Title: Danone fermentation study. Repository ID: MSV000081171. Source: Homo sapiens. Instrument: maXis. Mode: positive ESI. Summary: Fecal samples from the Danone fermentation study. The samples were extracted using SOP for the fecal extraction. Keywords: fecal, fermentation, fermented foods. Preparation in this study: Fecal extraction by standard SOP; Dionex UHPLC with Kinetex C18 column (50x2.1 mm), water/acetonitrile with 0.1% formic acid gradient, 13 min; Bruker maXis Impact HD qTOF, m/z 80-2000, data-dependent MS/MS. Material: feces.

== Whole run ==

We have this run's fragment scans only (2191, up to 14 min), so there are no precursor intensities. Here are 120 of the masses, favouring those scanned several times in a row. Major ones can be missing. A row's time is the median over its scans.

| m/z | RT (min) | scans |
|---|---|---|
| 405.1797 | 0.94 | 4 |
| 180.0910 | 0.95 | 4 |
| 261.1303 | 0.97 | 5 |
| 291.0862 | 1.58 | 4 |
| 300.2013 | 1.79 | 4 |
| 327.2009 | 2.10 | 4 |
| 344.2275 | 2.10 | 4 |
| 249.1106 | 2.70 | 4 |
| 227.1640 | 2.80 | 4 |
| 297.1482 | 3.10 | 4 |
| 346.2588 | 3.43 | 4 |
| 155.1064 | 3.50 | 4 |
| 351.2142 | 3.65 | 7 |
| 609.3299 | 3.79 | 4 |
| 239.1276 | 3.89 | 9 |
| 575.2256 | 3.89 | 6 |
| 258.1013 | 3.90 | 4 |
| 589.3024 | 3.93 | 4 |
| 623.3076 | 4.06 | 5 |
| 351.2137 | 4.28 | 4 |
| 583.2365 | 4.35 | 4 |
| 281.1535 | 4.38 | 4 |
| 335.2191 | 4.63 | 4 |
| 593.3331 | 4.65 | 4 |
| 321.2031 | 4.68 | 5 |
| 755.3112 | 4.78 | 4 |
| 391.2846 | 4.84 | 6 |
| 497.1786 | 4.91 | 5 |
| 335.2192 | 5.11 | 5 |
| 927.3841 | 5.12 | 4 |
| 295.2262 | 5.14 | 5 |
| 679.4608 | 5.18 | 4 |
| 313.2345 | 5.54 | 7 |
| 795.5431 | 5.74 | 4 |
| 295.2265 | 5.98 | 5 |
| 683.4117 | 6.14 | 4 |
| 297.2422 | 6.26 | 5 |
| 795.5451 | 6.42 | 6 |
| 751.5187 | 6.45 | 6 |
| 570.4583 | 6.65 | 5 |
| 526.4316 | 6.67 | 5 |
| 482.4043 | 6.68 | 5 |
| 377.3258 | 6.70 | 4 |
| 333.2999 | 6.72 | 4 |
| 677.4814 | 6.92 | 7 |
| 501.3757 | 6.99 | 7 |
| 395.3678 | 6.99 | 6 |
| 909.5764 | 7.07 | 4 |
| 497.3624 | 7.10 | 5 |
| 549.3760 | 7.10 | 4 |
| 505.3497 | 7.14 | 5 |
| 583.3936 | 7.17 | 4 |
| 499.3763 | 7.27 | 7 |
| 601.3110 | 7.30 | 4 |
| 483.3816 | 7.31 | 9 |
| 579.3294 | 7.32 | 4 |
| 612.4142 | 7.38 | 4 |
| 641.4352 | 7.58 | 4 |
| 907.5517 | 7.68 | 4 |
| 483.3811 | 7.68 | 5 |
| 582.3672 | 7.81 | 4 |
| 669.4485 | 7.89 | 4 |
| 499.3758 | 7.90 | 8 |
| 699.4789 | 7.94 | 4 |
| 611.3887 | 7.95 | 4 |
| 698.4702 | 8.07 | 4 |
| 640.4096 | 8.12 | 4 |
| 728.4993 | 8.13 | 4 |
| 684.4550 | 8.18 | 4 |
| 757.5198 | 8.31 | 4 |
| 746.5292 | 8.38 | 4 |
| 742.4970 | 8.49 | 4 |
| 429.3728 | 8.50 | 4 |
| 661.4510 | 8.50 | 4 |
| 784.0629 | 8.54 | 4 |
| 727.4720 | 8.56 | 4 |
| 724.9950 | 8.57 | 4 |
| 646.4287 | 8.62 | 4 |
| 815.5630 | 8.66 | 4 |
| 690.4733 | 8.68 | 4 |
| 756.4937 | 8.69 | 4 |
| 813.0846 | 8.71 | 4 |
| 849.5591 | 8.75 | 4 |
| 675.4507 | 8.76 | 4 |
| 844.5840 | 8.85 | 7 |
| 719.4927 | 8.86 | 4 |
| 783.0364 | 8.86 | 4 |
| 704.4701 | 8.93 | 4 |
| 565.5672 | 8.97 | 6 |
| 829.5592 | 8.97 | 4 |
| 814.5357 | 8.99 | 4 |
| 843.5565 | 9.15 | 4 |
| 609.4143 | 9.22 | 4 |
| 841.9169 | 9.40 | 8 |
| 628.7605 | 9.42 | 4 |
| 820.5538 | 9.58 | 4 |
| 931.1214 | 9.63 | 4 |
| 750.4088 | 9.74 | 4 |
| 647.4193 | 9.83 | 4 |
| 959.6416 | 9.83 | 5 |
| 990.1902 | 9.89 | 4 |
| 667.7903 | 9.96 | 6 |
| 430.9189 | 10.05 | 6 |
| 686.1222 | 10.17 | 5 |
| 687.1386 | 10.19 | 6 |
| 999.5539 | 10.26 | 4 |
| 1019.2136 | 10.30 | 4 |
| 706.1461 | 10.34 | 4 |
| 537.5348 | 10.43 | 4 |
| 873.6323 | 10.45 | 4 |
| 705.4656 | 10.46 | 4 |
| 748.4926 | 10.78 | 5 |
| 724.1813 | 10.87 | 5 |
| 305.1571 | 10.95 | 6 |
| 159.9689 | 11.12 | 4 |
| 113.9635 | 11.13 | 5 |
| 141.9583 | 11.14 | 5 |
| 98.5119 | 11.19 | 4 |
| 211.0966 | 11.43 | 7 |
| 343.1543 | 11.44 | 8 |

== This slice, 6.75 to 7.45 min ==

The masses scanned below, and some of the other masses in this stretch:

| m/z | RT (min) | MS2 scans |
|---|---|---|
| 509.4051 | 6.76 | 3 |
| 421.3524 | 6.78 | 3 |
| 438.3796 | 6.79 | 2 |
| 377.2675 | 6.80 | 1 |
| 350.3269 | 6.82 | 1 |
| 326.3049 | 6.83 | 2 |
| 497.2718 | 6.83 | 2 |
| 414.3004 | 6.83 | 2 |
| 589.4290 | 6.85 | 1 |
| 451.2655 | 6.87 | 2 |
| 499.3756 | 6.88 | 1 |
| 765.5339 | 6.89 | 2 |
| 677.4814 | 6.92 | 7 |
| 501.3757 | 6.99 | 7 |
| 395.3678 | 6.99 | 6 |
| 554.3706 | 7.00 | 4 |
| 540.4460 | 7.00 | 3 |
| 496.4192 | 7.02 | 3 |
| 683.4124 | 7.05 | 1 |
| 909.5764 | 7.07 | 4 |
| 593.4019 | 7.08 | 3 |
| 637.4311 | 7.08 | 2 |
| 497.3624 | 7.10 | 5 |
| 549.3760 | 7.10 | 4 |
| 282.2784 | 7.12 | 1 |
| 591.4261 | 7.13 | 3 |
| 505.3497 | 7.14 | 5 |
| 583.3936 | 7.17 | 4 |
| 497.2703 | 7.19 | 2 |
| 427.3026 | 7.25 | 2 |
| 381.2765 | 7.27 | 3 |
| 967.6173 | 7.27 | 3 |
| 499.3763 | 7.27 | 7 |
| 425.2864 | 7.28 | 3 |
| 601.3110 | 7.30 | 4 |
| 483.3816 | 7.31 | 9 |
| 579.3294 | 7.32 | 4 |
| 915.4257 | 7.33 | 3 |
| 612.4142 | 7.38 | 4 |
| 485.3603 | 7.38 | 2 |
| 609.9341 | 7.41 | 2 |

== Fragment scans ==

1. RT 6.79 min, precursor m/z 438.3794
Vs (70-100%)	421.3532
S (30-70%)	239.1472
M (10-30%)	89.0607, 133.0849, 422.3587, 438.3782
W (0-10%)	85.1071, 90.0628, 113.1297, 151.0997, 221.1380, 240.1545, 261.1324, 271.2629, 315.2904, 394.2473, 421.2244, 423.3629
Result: C23H52NO6+; most likely C23H48O6 as [M+NH4]+. No structure assigned. Confidence 0.88. Likely class: Organooxygen compounds. A better scan would help confirm this.
Assigned peaks: 438.3782 = C23H52NO6+ (precursor); 421.3532 = C23H49O6+ (loss of NH3); 239.1472 = C10H23O6+ (loss of C13H29N)

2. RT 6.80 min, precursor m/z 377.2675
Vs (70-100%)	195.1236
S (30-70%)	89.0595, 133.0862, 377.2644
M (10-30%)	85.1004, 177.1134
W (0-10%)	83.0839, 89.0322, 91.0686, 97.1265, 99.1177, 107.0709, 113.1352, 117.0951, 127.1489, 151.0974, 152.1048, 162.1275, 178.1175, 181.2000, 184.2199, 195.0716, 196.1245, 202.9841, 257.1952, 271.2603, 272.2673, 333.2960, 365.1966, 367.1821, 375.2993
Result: Small ions: 133.0862 C6H13O3+, 89.0595 C4H9O2+, 85.1004 C6H13+.

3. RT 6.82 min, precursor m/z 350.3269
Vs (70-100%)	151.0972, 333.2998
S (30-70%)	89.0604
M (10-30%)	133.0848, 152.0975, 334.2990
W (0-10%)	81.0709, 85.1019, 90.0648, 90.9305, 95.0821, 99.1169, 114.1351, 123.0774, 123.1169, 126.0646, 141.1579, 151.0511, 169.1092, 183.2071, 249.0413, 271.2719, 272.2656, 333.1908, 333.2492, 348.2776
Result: C19H44NO4+; most likely C19H40O4 as [M+NH4]+. No structure assigned. Confidence 0.91. Likely class: Organooxygen compounds. A better scan would help confirm this.
Assigned peaks: 333.2998 = C19H41O4+ (loss of NH3); 151.0972 = C6H15O4+ (loss of C13H29N)
Possible structures for C19H40O4 [M+NH4]+ (probability): 2-[2-(2-tridecoxyethoxy)ethoxy]ethanol, CCCCCCCCCCCCCOCCOCCOCCO, p=0.45; 2-[2-[2-(11-methyldodecoxy)ethoxy]ethoxy]ethanol, CC(C)CCCCCCCCCCOCCOCCOCCO, p=0.07; something else, p=0.48

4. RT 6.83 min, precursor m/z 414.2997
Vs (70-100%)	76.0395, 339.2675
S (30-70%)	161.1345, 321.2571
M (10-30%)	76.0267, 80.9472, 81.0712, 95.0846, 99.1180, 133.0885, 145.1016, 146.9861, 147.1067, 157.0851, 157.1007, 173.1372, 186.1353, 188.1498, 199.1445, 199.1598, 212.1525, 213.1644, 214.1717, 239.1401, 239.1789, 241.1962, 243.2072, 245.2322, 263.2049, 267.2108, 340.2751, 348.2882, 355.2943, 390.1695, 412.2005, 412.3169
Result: Tentative composition C26H40NO3+. Confidence 0.89. Likely class: Steroids and steroid derivatives.
Assigned peaks: 348.2882 = C22H38NO2+ (loss of C4H2O); 340.2751 = C24H36O+•; 339.2675 = C24H35O+ (loss of C2H5NO2); 321.2571 = C24H33+ (loss of C2H7NO3); 267.2108 = C20H27+ (loss of C6H13NO3); 239.1789 = C18H23+ (loss of C8H17NO3); 214.1717 = C16H22+•; 213.1644 = C16H21+; 157.1007 = C12H13+; 157.0851 = C8H13O3+; 145.1016 = C11H13+; 95.0846 = C7H11+; 76.0395 = C2H6NO2+

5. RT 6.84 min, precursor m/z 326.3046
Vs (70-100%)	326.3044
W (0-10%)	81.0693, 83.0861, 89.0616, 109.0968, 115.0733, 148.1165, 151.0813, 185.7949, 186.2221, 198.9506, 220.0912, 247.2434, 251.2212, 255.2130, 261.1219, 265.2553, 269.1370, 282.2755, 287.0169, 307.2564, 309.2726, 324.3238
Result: Tentative composition C20H40NO2+.

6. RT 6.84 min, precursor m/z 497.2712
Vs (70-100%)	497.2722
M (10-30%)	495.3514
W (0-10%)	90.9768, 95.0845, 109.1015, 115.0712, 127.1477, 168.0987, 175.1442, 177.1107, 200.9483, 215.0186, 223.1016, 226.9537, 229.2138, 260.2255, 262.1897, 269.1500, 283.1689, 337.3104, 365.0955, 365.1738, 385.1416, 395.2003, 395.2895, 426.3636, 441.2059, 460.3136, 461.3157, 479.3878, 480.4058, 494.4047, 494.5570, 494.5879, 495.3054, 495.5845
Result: Small ions: 127.1477 C9H19+, 109.1015 C8H13+, 95.0845 C7H11+.

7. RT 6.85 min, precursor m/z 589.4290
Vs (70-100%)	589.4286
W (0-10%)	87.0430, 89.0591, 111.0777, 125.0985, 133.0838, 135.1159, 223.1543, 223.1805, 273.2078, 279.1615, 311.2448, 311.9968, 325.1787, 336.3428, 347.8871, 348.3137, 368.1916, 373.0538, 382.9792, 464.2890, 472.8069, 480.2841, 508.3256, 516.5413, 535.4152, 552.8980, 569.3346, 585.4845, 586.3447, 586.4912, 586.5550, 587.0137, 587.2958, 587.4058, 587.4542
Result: Small ions: 135.1159 C10H15+, 89.0591 C4H9O2+.

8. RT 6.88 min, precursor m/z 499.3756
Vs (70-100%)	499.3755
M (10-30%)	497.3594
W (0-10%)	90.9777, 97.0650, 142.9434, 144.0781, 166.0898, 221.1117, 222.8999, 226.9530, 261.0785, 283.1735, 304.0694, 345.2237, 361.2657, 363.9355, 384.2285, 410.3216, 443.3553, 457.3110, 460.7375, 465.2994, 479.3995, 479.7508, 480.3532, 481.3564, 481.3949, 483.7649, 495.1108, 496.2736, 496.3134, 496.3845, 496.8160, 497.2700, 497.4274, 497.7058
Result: Tentative composition C30H52NaO4+.

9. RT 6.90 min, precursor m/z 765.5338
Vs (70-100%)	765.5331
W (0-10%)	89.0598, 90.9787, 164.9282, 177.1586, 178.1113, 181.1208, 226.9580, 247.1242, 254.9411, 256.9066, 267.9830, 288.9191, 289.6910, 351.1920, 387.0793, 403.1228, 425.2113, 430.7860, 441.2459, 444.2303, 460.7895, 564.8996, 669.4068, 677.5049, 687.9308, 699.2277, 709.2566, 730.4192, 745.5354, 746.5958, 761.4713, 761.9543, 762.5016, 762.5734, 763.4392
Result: Tentative composition C38H78NaO13+. Another ion of the same compound would help confirm this.

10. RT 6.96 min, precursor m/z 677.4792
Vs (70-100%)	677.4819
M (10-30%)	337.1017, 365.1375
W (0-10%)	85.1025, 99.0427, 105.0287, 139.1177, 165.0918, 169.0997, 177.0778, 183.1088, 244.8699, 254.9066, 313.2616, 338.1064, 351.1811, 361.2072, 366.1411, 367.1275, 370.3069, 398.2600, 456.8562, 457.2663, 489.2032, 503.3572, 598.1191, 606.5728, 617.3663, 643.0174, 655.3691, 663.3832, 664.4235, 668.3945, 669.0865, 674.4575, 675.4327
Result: Tentative composition C34H70NaO11+. Another ion of the same compound would help confirm this.

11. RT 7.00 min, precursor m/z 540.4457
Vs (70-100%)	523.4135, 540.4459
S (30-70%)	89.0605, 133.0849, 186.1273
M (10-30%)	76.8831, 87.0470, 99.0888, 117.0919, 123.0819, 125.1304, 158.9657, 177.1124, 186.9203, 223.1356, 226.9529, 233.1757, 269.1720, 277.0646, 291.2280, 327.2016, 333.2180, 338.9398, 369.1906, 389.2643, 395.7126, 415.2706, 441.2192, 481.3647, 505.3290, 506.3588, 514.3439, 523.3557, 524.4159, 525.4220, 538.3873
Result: Tentative composition C28H62NO8+.

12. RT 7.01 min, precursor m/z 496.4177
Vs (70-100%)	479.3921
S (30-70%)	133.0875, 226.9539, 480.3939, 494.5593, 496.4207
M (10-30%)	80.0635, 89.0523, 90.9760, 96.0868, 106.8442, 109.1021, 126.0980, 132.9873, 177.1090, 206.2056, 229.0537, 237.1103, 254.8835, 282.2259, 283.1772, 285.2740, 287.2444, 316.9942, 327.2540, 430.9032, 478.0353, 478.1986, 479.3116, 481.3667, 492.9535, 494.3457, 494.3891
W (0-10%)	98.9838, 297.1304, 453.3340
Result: Tentative composition C26H58NO7+. A better scan would help confirm this.

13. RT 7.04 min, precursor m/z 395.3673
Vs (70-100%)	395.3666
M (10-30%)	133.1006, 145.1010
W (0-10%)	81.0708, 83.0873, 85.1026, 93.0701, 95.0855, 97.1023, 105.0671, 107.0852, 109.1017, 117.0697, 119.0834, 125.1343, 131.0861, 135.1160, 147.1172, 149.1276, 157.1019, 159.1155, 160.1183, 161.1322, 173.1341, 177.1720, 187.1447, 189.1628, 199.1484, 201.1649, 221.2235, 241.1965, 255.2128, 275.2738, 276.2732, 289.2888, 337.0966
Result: Tentative composition C29H47+. Confidence 0.88. Likely class: Steroids and steroid derivatives.
Assigned peaks: 395.3666 = C29H47+ (precursor); 289.2888 = C21H37+ (loss of C8H10); 275.2738 = C20H35+ (loss of C9H12); 199.1484 = C15H19+ (loss of C14H28); 189.1628 = C14H21+; 161.1322 = C12H17+; 157.1019 = C12H13+; 147.1172 = C11H15+; 145.1010 = C11H13+; 135.1160 = C10H15+; 133.1006 = C10H13+; 131.0861 = C10H11+; 117.0697 = C9H9+; 109.1017 = C8H13+; 107.0852 = C8H11+; 95.0855 = C7H11+; 93.0701 = C7H9+
Possible structures (probability): Ikshusterol, CCC(CCC(C)C1CCC2C3C(O)C=C4CC(O)CCC4(C)C3CCC12C)C(C)C as [M+H-2H2O]+, p=0.19; Stigmast-4-ene-3,6-diol, CCC(CCC(C)C1CCC2C3CC(O)C4=CC(O)CCC4(C)C3CCC12C)C(C)C as [M+H-2H2O]+, p=0.04; CCC(CCC(C)C1CCC2C3C=CC4=CC=CCC4(C)C3CCC12C)C(C)C as [M+H]+, p=0.04; something else, p=0.73

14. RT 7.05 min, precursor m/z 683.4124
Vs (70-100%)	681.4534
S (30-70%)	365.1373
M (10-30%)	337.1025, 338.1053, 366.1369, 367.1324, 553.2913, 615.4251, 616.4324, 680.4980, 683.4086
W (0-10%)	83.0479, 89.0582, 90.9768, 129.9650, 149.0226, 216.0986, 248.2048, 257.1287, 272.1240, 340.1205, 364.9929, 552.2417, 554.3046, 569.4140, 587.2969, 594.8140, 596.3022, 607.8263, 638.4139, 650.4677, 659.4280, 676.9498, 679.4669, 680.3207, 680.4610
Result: Tentative composition C38H60NaO9+. Confidence 0.53.
Assigned peaks: 683.4086 = C38H60NaO9+ (precursor); 616.4324 = C37H60O7+•; 569.4140 = C34H58NaO5+ (loss of C4H2O4); 337.1025 = C18H18NaO5+; 149.0226 = C8H5O3+

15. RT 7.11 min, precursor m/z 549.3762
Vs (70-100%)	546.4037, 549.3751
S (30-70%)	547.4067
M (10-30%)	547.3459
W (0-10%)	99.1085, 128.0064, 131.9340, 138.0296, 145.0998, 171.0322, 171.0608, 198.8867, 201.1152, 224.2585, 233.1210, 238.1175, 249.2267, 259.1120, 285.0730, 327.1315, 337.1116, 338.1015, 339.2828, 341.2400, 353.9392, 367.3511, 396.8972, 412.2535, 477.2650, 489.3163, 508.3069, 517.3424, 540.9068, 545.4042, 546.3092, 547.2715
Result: Tentative composition C32H53O7+. A better scan would help confirm this. Much of the strong signal is not assigned to this ion.

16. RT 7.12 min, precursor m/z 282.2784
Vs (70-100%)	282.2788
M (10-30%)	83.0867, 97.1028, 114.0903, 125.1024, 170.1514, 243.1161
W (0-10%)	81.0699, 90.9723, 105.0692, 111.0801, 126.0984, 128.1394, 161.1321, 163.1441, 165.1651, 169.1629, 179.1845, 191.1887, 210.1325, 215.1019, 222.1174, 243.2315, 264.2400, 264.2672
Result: C18H36NO+; most likely C18H35NO as [M+H]+. No structure assigned.

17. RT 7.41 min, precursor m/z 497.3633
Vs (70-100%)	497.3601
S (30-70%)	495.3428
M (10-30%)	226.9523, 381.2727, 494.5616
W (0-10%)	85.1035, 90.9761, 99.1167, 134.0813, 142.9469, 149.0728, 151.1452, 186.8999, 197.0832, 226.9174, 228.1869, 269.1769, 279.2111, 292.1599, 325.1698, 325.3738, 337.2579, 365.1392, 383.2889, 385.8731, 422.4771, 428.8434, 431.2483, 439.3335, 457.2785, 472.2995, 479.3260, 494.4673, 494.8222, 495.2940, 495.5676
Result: Small ions: 134.0813 C5H12NO3+, 99.1167 C7H15+.

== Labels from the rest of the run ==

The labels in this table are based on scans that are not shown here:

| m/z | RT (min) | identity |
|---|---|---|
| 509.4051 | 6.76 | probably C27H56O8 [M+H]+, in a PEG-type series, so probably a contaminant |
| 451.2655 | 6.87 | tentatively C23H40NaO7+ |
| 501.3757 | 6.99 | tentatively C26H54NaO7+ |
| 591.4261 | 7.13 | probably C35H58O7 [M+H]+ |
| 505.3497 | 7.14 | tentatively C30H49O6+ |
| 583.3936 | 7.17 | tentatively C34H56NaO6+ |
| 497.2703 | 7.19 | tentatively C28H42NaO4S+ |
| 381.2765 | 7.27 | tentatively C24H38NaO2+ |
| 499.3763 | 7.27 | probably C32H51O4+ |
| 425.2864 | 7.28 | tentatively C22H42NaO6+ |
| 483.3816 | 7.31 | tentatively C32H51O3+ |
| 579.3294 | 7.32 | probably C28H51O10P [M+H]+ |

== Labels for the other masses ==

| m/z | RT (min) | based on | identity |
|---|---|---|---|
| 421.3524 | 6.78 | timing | probably [M+H]+ of the molecule that gives 438.3796 (C23H48O6), in a PEG-type series, so probably a contaminant |
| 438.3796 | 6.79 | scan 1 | probably C23H48O6 [M+NH4]+, in a PEG-type series, so probably a contaminant |
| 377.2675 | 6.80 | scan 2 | unknown |
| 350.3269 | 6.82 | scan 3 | probably C19H40O4 [M+NH4]+, in a PEG-type series, so probably a contaminant |
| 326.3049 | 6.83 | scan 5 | tentatively C20H40NO2+ |
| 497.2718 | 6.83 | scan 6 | unknown |
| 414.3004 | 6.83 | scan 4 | tentatively C26H40NO3+ |
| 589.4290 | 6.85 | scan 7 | unknown |
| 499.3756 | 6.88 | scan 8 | tentatively C30H52NaO4+ |
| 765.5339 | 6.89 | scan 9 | tentatively C38H78NaO13+ |
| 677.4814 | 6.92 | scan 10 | tentatively C34H70NaO11+ |
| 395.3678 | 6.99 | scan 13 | tentatively C29H47+ |
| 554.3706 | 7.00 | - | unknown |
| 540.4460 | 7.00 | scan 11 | tentatively C28H62NO8+ |
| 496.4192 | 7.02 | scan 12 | tentatively C26H58NO7+ |
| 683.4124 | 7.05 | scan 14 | tentatively C38H60NaO9+ |
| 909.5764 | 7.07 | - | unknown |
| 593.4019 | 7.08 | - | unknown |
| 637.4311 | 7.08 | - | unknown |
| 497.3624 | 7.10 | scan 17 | unknown |
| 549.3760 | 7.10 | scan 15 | tentatively C32H53O7+ (the spectrum may be mixed) |
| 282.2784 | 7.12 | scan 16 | probably C18H35NO [M+H]+ |
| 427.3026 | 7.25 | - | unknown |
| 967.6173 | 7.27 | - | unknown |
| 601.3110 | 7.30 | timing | probably [M+Na]+ of the molecule that gives 579.3294 (C28H51O10P) |
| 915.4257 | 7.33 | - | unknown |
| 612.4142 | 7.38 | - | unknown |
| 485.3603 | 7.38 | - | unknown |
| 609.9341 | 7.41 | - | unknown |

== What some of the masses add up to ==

- At 6.79 min, 2 masses probably come from one molecule, C23H48O6, in a PEG-type series, so probably a contaminant: 438.3796 [M+NH4]+ and 421.3524 [M+H]+.
- At 7.32 min, 2 masses probably come from one molecule, C28H51O10P: 579.3294 [M+H]+ and 601.3110 [M+Na]+.